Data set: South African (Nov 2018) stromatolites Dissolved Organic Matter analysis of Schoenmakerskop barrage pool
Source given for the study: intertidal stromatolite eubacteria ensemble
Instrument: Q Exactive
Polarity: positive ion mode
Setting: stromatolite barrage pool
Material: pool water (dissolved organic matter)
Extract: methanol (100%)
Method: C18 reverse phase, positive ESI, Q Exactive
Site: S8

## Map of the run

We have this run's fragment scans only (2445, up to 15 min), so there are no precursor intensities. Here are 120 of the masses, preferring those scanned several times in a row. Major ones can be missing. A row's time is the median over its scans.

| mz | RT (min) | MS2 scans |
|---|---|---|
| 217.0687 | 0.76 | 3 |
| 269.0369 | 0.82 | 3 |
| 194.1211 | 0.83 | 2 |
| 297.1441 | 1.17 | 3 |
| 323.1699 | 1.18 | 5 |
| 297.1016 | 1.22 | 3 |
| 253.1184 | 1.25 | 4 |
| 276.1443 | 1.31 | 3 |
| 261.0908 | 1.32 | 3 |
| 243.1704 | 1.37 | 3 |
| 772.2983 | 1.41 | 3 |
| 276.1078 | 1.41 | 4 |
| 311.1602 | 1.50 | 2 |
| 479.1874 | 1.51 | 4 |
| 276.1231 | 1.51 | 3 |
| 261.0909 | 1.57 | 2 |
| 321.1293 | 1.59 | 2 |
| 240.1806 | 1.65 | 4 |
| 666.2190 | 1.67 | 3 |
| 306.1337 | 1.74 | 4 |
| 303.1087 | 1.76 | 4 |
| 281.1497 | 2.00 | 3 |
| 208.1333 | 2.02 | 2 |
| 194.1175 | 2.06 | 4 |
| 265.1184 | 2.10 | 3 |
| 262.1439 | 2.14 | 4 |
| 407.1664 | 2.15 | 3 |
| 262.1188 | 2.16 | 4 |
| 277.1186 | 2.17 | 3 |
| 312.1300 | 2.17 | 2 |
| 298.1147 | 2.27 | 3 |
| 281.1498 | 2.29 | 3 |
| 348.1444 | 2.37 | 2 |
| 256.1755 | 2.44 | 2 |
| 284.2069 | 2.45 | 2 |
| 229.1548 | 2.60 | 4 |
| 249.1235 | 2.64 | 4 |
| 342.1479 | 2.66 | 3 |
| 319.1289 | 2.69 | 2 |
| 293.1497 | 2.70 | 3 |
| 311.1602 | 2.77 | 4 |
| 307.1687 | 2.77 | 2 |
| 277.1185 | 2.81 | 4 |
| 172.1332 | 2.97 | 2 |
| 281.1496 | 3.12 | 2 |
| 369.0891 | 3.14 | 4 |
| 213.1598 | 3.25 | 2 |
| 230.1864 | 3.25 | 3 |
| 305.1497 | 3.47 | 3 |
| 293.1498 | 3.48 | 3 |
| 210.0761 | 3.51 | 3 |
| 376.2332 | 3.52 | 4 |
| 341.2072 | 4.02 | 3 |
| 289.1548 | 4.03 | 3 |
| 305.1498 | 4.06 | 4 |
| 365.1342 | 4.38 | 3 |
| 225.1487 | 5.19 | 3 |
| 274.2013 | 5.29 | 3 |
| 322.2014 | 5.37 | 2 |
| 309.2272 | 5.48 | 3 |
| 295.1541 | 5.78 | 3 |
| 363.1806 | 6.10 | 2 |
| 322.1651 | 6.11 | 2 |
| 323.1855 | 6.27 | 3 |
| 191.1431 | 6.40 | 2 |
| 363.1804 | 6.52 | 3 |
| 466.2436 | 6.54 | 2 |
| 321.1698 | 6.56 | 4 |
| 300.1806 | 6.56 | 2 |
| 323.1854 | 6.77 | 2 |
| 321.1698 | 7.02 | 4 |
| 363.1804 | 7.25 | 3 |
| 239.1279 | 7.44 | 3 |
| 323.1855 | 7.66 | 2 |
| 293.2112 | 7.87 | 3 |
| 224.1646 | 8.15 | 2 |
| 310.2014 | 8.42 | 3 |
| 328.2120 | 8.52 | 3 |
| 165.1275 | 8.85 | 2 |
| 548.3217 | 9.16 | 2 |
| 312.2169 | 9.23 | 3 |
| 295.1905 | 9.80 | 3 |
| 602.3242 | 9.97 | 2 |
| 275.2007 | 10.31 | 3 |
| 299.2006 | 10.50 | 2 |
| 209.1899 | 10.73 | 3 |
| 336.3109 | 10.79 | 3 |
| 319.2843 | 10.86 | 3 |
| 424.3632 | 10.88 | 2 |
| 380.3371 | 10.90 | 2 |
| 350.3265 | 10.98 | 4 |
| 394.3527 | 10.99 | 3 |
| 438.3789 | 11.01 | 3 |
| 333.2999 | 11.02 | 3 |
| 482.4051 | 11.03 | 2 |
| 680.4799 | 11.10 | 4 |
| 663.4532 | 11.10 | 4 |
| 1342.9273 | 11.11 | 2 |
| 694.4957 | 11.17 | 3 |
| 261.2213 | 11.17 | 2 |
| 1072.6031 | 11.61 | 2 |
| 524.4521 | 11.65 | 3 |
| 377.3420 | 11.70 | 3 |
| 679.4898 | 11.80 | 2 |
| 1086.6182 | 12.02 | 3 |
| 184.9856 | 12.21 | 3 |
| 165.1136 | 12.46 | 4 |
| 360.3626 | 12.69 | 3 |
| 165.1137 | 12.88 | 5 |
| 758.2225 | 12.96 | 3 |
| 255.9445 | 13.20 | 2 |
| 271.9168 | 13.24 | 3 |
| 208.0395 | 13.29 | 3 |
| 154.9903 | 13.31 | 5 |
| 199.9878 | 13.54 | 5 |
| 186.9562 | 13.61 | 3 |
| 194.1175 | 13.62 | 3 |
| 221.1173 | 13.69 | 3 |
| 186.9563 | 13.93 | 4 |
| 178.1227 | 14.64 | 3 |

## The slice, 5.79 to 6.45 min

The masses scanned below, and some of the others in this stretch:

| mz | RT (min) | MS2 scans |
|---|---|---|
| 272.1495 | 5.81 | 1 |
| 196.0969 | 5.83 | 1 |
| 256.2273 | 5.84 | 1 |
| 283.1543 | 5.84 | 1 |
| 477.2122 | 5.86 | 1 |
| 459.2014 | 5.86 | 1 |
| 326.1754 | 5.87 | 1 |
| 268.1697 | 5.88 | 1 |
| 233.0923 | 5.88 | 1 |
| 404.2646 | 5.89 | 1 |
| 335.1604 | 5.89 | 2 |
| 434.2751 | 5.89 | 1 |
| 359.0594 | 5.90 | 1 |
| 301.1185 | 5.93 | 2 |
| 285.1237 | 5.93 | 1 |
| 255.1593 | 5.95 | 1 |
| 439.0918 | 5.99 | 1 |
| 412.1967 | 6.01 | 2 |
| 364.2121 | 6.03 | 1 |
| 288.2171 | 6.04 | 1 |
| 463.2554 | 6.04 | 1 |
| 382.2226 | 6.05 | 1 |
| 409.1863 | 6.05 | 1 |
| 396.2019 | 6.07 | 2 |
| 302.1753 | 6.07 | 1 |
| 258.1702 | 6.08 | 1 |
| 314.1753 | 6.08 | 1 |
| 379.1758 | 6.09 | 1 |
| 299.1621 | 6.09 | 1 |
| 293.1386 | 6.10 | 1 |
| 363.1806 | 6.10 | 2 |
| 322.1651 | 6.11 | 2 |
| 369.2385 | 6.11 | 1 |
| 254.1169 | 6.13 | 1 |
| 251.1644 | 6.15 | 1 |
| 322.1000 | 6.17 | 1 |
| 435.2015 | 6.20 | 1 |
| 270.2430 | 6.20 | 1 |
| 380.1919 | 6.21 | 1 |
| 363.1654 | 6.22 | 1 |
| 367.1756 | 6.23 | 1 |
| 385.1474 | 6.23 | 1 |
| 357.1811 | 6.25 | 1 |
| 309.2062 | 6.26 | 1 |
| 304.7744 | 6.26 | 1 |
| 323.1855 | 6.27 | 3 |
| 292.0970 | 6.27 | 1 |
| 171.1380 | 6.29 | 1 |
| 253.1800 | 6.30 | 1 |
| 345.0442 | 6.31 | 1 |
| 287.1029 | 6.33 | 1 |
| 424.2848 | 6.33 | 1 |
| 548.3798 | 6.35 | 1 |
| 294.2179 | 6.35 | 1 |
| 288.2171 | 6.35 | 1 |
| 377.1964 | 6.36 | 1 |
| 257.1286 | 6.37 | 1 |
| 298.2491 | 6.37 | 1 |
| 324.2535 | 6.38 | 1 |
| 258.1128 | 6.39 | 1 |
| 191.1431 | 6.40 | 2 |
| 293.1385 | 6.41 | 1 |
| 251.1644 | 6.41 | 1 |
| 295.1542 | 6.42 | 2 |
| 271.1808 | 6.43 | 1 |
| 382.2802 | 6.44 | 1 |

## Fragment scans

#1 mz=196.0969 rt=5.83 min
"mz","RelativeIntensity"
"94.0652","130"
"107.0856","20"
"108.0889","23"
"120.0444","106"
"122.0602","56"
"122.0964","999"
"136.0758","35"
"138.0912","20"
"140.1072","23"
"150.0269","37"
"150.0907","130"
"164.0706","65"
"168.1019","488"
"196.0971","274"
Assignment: Likely formula C10H13NO3 ([M+H]+, ion C10H14NO3+).
Fragment ions: 94.0652 C6H8N+; 120.0444 C7H6NO+; 122.0602 C7H8NO+; 122.0964 C8H12N+; 150.0907 C9H12NO+; 164.0706 C9H10NO2+; 168.1019 C9H14NO2+; 196.0971 precursor

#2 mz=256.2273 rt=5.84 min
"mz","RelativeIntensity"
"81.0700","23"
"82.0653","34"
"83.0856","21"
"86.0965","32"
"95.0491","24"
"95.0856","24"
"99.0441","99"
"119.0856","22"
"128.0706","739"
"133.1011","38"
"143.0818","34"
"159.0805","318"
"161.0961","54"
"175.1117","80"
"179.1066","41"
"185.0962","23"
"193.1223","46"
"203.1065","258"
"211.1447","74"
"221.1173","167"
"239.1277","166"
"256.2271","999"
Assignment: Ion formula probably C15H30NO2+.

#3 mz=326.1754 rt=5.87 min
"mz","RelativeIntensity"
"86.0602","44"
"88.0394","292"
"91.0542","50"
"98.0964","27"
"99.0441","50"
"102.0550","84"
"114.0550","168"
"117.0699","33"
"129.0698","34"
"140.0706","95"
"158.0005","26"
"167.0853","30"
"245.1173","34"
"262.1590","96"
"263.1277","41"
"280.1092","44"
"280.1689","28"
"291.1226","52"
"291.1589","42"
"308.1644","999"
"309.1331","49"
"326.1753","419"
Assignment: Likely formula C20H23NO3 ([M+H]+, ion C20H24NO3+).
Fragment ions: 86.0602 C4H8NO+; 88.0394 C3H6NO2+; 91.0542 C7H7+; 99.0441 C5H7O2+; 102.0550 C4H8NO2+; 114.0550 C5H8NO2+; 140.0706 C7H10NO2+; 262.1590 C19H20N+; 308.1644 C20H22NO2+; 326.1753 precursor
Ranked candidates for C20H23NO3 [M+H]+: O=C(O)CN1CCC(C(O)(c2ccccc2)c2ccccc2)CC1 (in silico): 0.17; none of these: 0.83

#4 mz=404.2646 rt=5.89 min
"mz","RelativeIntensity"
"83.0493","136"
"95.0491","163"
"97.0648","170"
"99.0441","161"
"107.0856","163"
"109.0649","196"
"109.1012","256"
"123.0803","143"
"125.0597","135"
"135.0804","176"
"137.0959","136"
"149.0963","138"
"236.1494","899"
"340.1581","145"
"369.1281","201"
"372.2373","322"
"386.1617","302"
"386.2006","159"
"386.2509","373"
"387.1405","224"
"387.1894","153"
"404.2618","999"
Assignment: Ion formula probably C20H38NO7+.
Fragment ions: 83.0493 C5H7O+; 95.0491 C6H7O+; 97.0648 C6H9O+; 99.0441 C5H7O2+; 107.0856 C8H11+; 109.0649 C7H9O+; 109.1012 C8H13+; 123.0803 C8H11O+; 125.0597 C7H9O2+; 135.0804 C9H11O+; 137.0959 C9H13O+; 149.0963 C10H13O+; 236.1494 C10H22NO5+; 372.2373 C19H34NO6+; 404.2618 precursor

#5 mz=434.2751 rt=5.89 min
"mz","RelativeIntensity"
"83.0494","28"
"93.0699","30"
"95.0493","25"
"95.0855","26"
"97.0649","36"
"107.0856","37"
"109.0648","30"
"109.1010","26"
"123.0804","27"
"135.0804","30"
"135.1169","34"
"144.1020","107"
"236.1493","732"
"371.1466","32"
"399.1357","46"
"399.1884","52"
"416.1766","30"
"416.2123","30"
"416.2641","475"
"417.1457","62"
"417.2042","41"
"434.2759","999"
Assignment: Formula only (level 4): C21H39NO8, [M+H]+.
Fragment ions: 93.0699 C7H9+; 97.0649 C6H9O+; 107.0856 C8H11+; 109.0648 C7H9O+; 135.0804 C9H11O+; 135.1169 C10H15+; 144.1020 C7H14NO2+; 236.1493 C10H22NO5+; 416.2641 C21H38NO7+; 434.2759 precursor

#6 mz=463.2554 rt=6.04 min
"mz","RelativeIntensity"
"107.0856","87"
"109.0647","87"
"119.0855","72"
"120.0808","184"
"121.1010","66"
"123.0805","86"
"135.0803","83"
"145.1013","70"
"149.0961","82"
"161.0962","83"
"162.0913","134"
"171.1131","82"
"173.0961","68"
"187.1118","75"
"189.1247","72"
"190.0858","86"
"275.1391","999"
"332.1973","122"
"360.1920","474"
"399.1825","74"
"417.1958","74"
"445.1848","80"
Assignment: Likely formula C23H34N4O6 ([M+H]+, ion C23H35N4O6+). This scan alone may not settle the call.
Fragment ions: 107.0856 C8H11+; 109.0647 C7H9O+; 119.0855 C9H11+; 120.0808 C8H10N+; 123.0805 C8H11O+; 135.0803 C9H11O+; 145.1013 C11H13+; 149.0961 C10H13O+; 161.0962 C11H13O+; 162.0913 C10H12NO+; 171.1131 C8H15N2O2+; 173.0961 C12H13O+; 187.1118 C13H15O+; 190.0858 C11H12NO2+; 275.1391 C15H19N2O3+; 332.1973 C18H26N3O3+; 360.1920 C19H26N3O4+

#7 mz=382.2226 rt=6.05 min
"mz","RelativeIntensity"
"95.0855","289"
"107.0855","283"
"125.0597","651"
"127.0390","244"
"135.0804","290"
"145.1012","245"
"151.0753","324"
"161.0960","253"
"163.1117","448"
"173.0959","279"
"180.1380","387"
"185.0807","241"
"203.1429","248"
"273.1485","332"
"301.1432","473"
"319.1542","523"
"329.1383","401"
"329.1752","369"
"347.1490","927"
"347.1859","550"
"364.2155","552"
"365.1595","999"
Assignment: Composition C20H32NO6+; not identified further.
Fragment ions: 95.0855 C7H11+; 107.0855 C8H11+; 125.0597 C7H9O2+; 127.0390 C6H7O3+; 135.0804 C9H11O+; 145.1012 C11H13+; 151.0753 C9H11O2+; 161.0960 C11H13O+; 163.1117 C11H15O+; 173.0959 C12H13O+; 180.1380 C11H18NO+; 185.0807 C9H13O4+; 203.1429 C14H19O+; 273.1485 C17H21O3+; 301.1432 C18H21O4+; 319.1542 C18H23O5+; 329.1752 C20H25O4+; 347.1859 C20H27O5+

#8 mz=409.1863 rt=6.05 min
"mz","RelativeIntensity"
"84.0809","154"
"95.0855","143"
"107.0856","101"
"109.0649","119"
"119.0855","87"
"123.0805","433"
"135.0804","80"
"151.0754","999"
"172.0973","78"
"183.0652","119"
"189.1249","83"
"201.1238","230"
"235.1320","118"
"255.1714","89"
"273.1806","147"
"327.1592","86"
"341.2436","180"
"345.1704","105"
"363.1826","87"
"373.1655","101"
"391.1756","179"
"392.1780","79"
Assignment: Precursor loses H2O to 391.1756, 2 H2O to 373.1655, CH2O2 + H2O to 345.1704. Fragments with one fitting formula: 172.0973 C8H14NO3+, 151.0754 C9H11O2+, 135.0804 C9H11O+, 123.0805 C8H11O+, 119.0855 C9H11+, 109.0649 C7H9O+, 107.0856 C8H11+, 95.0855 C7H11+, 84.0809 C5H10N+. Often a marker: 84.0809 (lysine or pipecolate immonium); isomers are possible. Tentative formulas, best first: C22H25N4O4+, score 0.11.

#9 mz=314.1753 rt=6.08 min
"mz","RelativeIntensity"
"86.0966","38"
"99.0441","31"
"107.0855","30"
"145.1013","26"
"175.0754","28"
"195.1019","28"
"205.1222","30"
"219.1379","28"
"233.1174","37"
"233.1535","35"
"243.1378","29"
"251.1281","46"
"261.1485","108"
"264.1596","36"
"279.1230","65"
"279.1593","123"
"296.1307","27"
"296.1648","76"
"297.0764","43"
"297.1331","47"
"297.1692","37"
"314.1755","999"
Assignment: Ion formula probably C19H24NO3+. This scan alone may not settle the call.
Fragment ions: 86.0966 C5H12N+; 99.0441 C5H7O2+; 107.0855 C8H11+; 145.1013 C11H13+; 175.0754 C11H11O2+; 195.1019 C11H15O3+; 205.1222 C13H17O2+; 219.1379 C14H19O2+; 233.1174 C14H17O3+; 233.1535 C15H21O2+; 243.1378 C16H19O2+; 261.1485 C16H21O3+; 264.1596 C15H22NO3+; 296.1648 C19H22NO2+; 314.1755 precursor

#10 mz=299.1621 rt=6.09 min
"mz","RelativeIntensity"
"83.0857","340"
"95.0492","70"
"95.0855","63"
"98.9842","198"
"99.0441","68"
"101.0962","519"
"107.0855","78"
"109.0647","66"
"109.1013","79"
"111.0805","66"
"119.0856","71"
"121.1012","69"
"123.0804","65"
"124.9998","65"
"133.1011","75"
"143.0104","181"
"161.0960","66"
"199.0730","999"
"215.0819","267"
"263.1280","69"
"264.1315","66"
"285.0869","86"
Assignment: Tentatively Bis(2-butoxyethyl) hydrogen phosphate, CCCCOCCOP(=O)(O)OCCOCCCC (C12H27O6P, [M+H]+). Likely class: Organic phosphoric acids and derivatives.
Fragment ions: 83.0857 C6H11+; 95.0492 C6H7O+; 95.0855 C7H11+; 98.9842 H4O4P+; 99.0441 C5H7O2+; 101.0962 C6H13O+; 107.0855 C8H11+; 109.0647 C7H9O+; 109.1013 C8H13+; 111.0805 C7H11O+; 119.0856 C9H11+; 123.0804 C8H11O+; 124.9998 C2H6O4P+; 143.0104 C2H8O5P+; 161.0960 C11H13O+; 199.0730 C6H16O5P+
Ranked candidates for C12H27O6P [M+H]+: Bis(2-butoxyethyl) hydrogen phosphate, CCCCOCCOP(=O)(O)OCCOCCCC: 0.60; none of these: 0.40

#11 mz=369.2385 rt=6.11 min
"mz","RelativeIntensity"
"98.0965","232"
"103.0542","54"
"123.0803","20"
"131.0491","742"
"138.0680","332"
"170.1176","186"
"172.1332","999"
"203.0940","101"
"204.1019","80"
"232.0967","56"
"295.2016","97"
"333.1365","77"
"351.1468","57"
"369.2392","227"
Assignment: Likely Perindopril, CCCC(NC(C)C(=O)N1C(C(=O)O)CC2CCCCC21)C(=O)OCC or a close isomer (C19H32N2O5, [M+H]+). Likely class: Carboxylic acids and derivatives.
Fragment ions: 98.0965 C6H12N+; 103.0542 C8H7+; 131.0491 C9H7O+; 138.0680 C8H10O2+•; 170.1176 C9H16NO2+; 172.1332 C9H18NO2+; 295.2016 C16H27N2O3+; 369.2392 precursor

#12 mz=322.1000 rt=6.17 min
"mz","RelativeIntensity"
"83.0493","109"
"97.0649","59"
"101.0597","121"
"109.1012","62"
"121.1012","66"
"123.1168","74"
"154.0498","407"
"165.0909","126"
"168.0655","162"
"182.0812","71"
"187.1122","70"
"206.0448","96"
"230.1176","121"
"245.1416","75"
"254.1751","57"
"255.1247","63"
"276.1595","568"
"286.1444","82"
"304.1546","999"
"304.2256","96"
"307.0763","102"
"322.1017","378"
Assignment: Fragments with one fitting formula: 168.0655 C8H10NO3+, 154.0498 C7H8NO3+, 109.1012 C8H13+, 101.0597 C5H9O2+, 97.0649 C6H9O+, 83.0493 C5H7O+.

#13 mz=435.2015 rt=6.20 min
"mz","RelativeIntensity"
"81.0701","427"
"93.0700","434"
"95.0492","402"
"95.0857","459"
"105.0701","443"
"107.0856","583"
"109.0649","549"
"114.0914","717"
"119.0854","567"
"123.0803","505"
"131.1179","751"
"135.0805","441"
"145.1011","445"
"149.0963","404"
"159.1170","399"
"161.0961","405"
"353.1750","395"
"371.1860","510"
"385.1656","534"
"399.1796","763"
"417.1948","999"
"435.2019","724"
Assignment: Likely formula C23H30O8 ([M+H]+, ion C23H31O8+). This scan alone may not settle the call.
Fragment ions: 81.0701 C6H9+; 93.0700 C7H9+; 95.0492 C6H7O+; 95.0857 C7H11+; 105.0701 C8H9+; 107.0856 C8H11+; 109.0649 C7H9O+; 119.0854 C9H11+; 123.0803 C8H11O+; 135.0805 C9H11O+; 145.1011 C11H13+; 149.0963 C10H13O+; 159.1170 C12H15+; 161.0961 C11H13O+; 353.1750 C22H25O4+; 371.1860 C22H27O5+; 385.1656 C22H25O6+; 399.1796 C23H27O6+; 435.2019 precursor

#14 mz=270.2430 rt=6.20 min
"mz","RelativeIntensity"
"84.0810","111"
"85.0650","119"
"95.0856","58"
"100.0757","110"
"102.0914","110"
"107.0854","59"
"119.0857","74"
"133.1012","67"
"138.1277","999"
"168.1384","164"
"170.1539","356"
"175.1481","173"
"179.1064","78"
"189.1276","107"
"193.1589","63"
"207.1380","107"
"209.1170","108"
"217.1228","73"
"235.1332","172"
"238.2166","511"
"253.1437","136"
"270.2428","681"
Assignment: Likely formula C16H31NO2 ([M+H]+, ion C16H32NO2+).
Fragment ions: 84.0810 C5H10N+; 85.0650 C5H9O+; 95.0856 C7H11+; 100.0757 C5H10NO+; 102.0914 C5H12NO+; 107.0854 C8H11+; 119.0857 C9H11+; 138.1277 C9H16N+; 168.1384 C10H18NO+; 170.1539 C10H20NO+; 175.1481 C13H19+; 193.1589 C13H21O+; 238.2166 C15H28NO+; 270.2428 precursor

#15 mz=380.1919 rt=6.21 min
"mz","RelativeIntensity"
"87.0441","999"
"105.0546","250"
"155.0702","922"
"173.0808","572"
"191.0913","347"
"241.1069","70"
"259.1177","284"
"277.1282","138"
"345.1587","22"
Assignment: Likely CC(O)CC(=O)OC(C)CC(=O)OC(C)CC(=O)OC(C)CC(=O)O (C16H26O9, [M+NH4]+).
Fragment ions: 87.0441 C4H7O2+; 105.0546 C4H9O3+; 155.0702 C8H11O3+; 173.0808 C8H13O4+; 191.0913 C8H15O5+; 259.1177 C12H19O6+; 277.1282 C12H21O7+
Ranked candidates for C16H26O9 [M+NH4]+: CC(O)CC(=O)OC(C)CC(=O)OC(C)CC(=O)OC(C)CC(=O)O: 0.71; none of these: 0.29

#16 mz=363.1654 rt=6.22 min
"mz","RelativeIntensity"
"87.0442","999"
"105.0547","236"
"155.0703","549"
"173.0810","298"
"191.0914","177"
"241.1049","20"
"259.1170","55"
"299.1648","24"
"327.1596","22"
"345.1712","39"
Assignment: Elutes with scan 15, and together they fit one molecule, C16H26O9, as [M+NH4]+ there and [M+H]+ here. Tentatively CC(O)CC(=O)OC(C)CC(=O)OC(C)CC(=O)OC(C)CC(=O)O (C16H26O9, [M+H]+). Likely class: Carboxylic acids and derivatives.
Fragment ions: 87.0442 C4H7O2+; 105.0547 C4H9O3+; 155.0703 C8H11O3+; 173.0810 C8H13O4+; 191.0914 C8H15O5+; 259.1170 C12H19O6+
Ranked candidates for C16H26O9 [M+H]+: CC(O)CC(=O)OC(C)CC(=O)OC(C)CC(=O)OC(C)CC(=O)O: 0.63; none of these: 0.37

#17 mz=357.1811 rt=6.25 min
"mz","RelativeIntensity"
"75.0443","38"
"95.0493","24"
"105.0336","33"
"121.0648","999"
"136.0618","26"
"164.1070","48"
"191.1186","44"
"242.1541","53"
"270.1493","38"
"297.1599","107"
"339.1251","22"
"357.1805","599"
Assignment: Likely formula C20H24N2O4 ([M+H]+, ion C20H25N2O4+).
Fragment ions: 121.0648 C8H9O+; 164.1070 C10H14NO+; 191.1186 C11H15N2O+; 242.1541 C16H20NO+; 297.1599 C18H21N2O2+; 357.1805 precursor

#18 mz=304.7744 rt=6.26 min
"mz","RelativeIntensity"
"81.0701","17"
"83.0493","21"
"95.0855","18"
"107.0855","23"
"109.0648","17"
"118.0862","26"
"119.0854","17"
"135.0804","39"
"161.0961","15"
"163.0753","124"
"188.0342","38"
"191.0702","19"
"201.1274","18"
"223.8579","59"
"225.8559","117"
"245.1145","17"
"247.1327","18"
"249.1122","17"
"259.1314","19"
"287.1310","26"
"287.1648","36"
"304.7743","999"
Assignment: Fragments with one fitting formula: 95.0855 C7H11+, 83.0493 C5H7O+, 81.0701 C6H9+.

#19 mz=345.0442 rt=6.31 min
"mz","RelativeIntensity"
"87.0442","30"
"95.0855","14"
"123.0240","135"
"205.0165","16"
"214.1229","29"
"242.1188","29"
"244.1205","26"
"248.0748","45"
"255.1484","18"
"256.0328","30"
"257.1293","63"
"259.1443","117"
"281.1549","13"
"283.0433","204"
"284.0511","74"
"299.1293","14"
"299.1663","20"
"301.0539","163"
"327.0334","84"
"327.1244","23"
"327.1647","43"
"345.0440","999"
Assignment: Ion formula probably C17H11ClFN2O3+. This scan alone may not settle the call.
Fragment ions: 123.0240 C7H4FO+; 248.0748 C16H9FN2+•; 256.0328 C15H8ClFN+; 283.0433 C16H9ClFN2+; 284.0511 C16H10ClFN2+•; 301.0539 C16H11ClFN2O+; 327.0334 C17H9ClFN2O2+; 345.0440 precursor

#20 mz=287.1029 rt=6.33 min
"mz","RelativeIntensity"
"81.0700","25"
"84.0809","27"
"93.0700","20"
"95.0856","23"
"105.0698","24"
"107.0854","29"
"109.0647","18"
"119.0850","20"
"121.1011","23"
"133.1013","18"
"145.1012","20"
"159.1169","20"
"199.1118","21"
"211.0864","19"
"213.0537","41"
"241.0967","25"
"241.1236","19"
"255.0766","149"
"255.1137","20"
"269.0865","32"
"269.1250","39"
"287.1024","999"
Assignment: Likely formula C15H14N2O4 ([M+H]+, ion C15H15N2O4+). This scan alone may not settle the call.
Fragment ions: 81.0700 C6H9+; 84.0809 C5H10N+; 93.0700 C7H9+; 95.0856 C7H11+; 105.0698 C8H9+; 107.0854 C8H11+; 109.0647 C7H9O+; 119.0850 C9H11+; 145.1012 C11H13+; 159.1169 C12H15+; 199.1118 C14H15O+; 211.0864 C13H11N2O+; 213.0537 C13H9O3+; 241.0967 C14H13N2O2+; 255.0766 C14H11N2O3+; 287.1024 precursor

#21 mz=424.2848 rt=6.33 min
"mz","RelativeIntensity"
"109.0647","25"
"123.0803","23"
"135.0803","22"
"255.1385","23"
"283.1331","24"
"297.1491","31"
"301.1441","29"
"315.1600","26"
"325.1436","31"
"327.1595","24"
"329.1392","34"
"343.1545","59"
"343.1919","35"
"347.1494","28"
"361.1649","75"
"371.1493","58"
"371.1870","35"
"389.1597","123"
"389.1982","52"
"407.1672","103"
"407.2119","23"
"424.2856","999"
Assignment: Fragments with one fitting formula: 135.0803 C9H11O+, 123.0803 C8H11O+, 109.0647 C7H9O+.

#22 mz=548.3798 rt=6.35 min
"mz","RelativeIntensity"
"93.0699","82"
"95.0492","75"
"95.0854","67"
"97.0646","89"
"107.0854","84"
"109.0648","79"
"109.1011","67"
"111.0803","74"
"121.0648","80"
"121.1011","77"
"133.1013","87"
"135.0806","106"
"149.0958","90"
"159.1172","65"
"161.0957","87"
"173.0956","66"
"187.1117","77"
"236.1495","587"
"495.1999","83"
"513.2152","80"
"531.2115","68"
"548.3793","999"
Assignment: Ion formula probably C28H54NO9+.
Fragment ions: 93.0699 C7H9+; 95.0492 C6H7O+; 95.0854 C7H11+; 97.0646 C6H9O+; 107.0854 C8H11+; 109.0648 C7H9O+; 109.1011 C8H13+; 111.0803 C7H11O+; 121.0648 C8H9O+; 135.0806 C9H11O+; 149.0958 C10H13O+; 159.1172 C12H15+; 161.0957 C11H13O+; 173.0956 C12H13O+; 187.1117 C13H15O+; 236.1495 C10H22NO5+; 548.3793 precursor

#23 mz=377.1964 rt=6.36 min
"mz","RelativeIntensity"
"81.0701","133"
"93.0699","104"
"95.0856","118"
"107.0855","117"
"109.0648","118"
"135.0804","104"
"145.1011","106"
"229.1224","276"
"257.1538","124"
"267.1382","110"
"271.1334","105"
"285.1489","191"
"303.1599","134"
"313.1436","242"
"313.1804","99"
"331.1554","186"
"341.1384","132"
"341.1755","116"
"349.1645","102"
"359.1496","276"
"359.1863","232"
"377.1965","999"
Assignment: Likely formula C21H28O6 ([M+H]+, ion C21H29O6+).
Fragment ions: 81.0701 C6H9+; 93.0699 C7H9+; 95.0856 C7H11+; 107.0855 C8H11+; 109.0648 C7H9O+; 135.0804 C9H11O+; 145.1011 C11H13+; 229.1224 C15H17O2+; 257.1538 C17H21O2+; 267.1382 C18H19O2+; 271.1334 C17H19O3+; 285.1489 C18H21O3+; 303.1599 C18H23O4+; 313.1436 C19H21O4+; 313.1804 C20H25O3+; 341.1755 C21H25O4+; 349.1645 C19H25O6+; 359.1863 C21H27O5+; 377.1965 precursor
Ranked candidates for C21H28O6 [M+H]+: C=C(C)C1CC=C(C(=O)OCC)CC(=O)CC2(C)CC(=O)C(CC(=O)C1)O2: 0.07; COC1=C(C)C2CC(=O)OC3CC4C(C)CC(=O)C(O)C4(C)C(C1=O)C32C: 0.03; none of these: 0.90

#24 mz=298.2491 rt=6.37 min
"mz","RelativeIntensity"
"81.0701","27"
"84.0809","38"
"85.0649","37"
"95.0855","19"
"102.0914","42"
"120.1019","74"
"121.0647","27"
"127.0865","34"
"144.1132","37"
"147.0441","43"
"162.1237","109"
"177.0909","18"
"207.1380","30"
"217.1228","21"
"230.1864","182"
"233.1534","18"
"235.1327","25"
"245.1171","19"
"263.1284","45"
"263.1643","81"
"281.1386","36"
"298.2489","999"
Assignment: Precursor loses C5H8 to 230.1864. Fragments with one fitting formula: 162.1237 C6H16N3O2+, 144.1132 C6H14N3O+, 127.0865 C6H11N2O+, 120.1019 C5H14NO2+, 102.0914 C5H12NO+, 95.0855 C7H11+, 85.0649 C5H9O+, 84.0809 C5H10N+, 81.0701 C6H9+. Often a marker: 84.0809 (lysine or pipecolate immonium); isomers are possible.

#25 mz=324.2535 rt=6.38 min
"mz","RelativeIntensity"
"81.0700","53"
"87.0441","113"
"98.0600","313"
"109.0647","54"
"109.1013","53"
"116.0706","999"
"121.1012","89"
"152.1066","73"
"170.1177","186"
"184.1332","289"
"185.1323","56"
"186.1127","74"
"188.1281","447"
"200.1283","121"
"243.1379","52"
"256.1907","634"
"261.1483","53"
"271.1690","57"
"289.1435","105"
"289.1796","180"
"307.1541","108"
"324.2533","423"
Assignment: Ion formula probably C19H34NO3+.
Fragment ions: 81.0700 C6H9+; 87.0441 C4H7O2+; 98.0600 C5H8NO+; 109.0647 C7H9O+; 109.1013 C8H13+; 116.0706 C5H10NO2+; 152.1066 C9H14NO+; 170.1177 C9H16NO2+; 184.1332 C10H18NO2+; 186.1127 C9H16NO3+; 188.1281 C9H18NO3+; 200.1283 C10H18NO3+; 256.1907 C14H26NO3+; 324.2533 precursor

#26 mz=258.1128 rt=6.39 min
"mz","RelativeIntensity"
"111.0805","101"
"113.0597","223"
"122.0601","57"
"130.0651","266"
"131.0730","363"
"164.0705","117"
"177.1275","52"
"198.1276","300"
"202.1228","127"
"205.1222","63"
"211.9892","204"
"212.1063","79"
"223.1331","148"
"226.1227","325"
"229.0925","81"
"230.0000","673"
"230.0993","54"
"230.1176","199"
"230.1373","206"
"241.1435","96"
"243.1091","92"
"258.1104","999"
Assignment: Precursor loses CO to 230.1176, CH2O2 to 212.1063. Fragments with one fitting formula: 130.0651 C9H8N+, 122.0601 C7H8NO+, 113.0597 C6H9O2+, 111.0805 C7H11O+. Often a marker: 130.0651 (indole methylene); isomers are possible.

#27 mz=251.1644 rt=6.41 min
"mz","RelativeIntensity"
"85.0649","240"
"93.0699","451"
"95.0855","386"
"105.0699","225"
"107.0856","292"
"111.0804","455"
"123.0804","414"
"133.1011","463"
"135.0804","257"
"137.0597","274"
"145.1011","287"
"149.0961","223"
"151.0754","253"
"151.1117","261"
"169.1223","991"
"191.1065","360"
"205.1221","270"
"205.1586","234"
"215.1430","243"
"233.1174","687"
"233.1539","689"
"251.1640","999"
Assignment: Likely formula C15H22O3 ([M+H]+, ion C15H23O3+).
Fragment ions: 85.0649 C5H9O+; 93.0699 C7H9+; 95.0855 C7H11+; 105.0699 C8H9+; 107.0856 C8H11+; 111.0804 C7H11O+; 123.0804 C8H11O+; 135.0804 C9H11O+; 137.0597 C8H9O2+; 145.1011 C11H13+; 149.0961 C10H13O+; 151.0754 C9H11O2+; 151.1117 C10H15O+; 169.1223 C10H17O2+; 191.1065 C12H15O2+; 205.1221 C13H17O2+; 205.1586 C14H21O+; 215.1430 C15H19O+; 233.1539 C15H21O2+; 251.1640 precursor

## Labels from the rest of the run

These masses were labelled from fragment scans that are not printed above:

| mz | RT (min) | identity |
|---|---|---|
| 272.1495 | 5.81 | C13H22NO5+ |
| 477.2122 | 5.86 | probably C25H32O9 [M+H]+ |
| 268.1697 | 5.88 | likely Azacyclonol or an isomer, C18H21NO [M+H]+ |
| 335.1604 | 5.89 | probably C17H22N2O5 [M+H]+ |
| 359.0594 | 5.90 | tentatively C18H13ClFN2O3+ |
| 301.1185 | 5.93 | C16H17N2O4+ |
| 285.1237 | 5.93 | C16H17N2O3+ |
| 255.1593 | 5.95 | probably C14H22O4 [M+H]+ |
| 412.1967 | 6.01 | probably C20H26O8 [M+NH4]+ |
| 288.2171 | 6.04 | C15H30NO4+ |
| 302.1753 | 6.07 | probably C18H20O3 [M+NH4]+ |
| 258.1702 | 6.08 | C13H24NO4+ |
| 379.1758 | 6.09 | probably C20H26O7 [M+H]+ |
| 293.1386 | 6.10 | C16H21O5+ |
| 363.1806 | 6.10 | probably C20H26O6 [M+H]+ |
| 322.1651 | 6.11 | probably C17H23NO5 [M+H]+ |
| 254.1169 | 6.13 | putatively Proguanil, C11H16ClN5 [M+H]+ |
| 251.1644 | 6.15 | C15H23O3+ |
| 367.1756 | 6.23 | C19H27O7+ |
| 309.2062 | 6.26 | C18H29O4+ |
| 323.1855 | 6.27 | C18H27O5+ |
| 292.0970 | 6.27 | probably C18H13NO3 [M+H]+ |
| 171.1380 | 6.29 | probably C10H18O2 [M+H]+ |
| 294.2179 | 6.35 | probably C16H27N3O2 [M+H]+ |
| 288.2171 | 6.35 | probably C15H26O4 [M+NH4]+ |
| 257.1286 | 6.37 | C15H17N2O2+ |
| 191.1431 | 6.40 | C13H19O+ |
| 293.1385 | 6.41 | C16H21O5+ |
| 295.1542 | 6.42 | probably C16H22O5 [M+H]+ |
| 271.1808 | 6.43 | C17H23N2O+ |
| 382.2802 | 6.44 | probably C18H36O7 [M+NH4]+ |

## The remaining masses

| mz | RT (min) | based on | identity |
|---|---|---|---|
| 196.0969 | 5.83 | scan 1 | probably C10H13NO3 [M+H]+ |
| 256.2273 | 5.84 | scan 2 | tentatively C15H30NO2+ |
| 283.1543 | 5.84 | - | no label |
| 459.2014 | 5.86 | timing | probably [M+H-H2O]+ of the molecule that gives 477.2122 (C25H32O9) |
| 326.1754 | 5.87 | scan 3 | probably C20H23NO3 [M+H]+ |
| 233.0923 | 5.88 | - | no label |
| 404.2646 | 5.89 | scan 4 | tentatively C20H38NO7+ |
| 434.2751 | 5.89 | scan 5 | probably C21H39NO8 [M+H]+ |
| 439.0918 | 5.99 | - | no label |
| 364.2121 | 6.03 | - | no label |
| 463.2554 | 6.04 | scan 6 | probably C23H34N4O6 [M+H]+ |
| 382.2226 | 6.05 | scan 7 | C20H32NO6+ |
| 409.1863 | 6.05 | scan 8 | no label |
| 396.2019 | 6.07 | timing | probably [M+NH4]+ of the molecule that gives 379.1758 (C20H26O7) |
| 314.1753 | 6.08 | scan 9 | tentatively C19H24NO3+ |
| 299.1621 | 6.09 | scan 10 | tentatively Bis(2-butoxyethyl) hydrogen phosphate, C12H27O6P [M+H]+, usually a lab contaminant |
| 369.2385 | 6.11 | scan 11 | likely Perindopril or an isomer, C19H32N2O5 [M+H]+ |
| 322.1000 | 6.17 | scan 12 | no label |
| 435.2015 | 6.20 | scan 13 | probably C23H30O8 [M+H]+ |
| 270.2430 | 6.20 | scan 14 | probably C16H31NO2 [M+H]+ |
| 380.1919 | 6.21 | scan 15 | likely CC(O)CC(=O)OC(C)CC(=O)OC(C)CC(=O)OC(C)CC(=O)O, C16H26O9 [M+NH4]+ |
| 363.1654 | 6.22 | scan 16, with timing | probably [M+H]+ of the molecule that gives 380.1919 (C16H26O9) |
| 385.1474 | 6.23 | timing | probably [M+Na]+ of the molecule that gives 380.1919 (C16H26O9) |
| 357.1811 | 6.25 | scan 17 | probably C20H24N2O4 [M+H]+ |
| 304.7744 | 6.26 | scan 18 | no label |
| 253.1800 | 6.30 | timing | probably [M+H-H2O]+ of the molecule that gives 288.2171 (C15H26O4) |
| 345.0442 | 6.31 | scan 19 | tentatively C17H11ClFN2O3+ |
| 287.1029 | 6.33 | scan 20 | probably C15H14N2O4 [M+H]+ |
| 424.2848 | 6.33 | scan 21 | no label |
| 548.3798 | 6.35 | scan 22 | tentatively C28H54NO9+ |
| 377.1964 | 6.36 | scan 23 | probably C21H28O6 [M+H]+ |
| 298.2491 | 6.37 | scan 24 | no label |
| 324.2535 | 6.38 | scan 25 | tentatively C19H34NO3+ |
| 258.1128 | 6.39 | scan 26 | no label |
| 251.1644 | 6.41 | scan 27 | probably C15H22O3 [M+H]+ |

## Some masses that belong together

- At 5.86 min, 2 masses probably come from one molecule, C25H32O9: 477.2122 [M+H]+ and 459.2014 [M+H-H2O]+.
- At 6.09 min, 2 masses probably come from one molecule, C20H26O7: 379.1758 [M+H]+ and 396.2019 [M+NH4]+.
- At 6.21 min, 3 masses probably come from one molecule, likely CC(O)CC(=O)OC(C)CC(=O)OC(C)CC(=O)OC(C)CC(=O)O (C16H26O9): 380.1919 [M+NH4]+, 363.1654 [M+H]+ and 385.1474 [M+Na]+.
- At 6.35 min, 2 masses probably come from one molecule, C15H26O4: 288.2171 [M+NH4]+ and 253.1800 [M+H-H2O]+.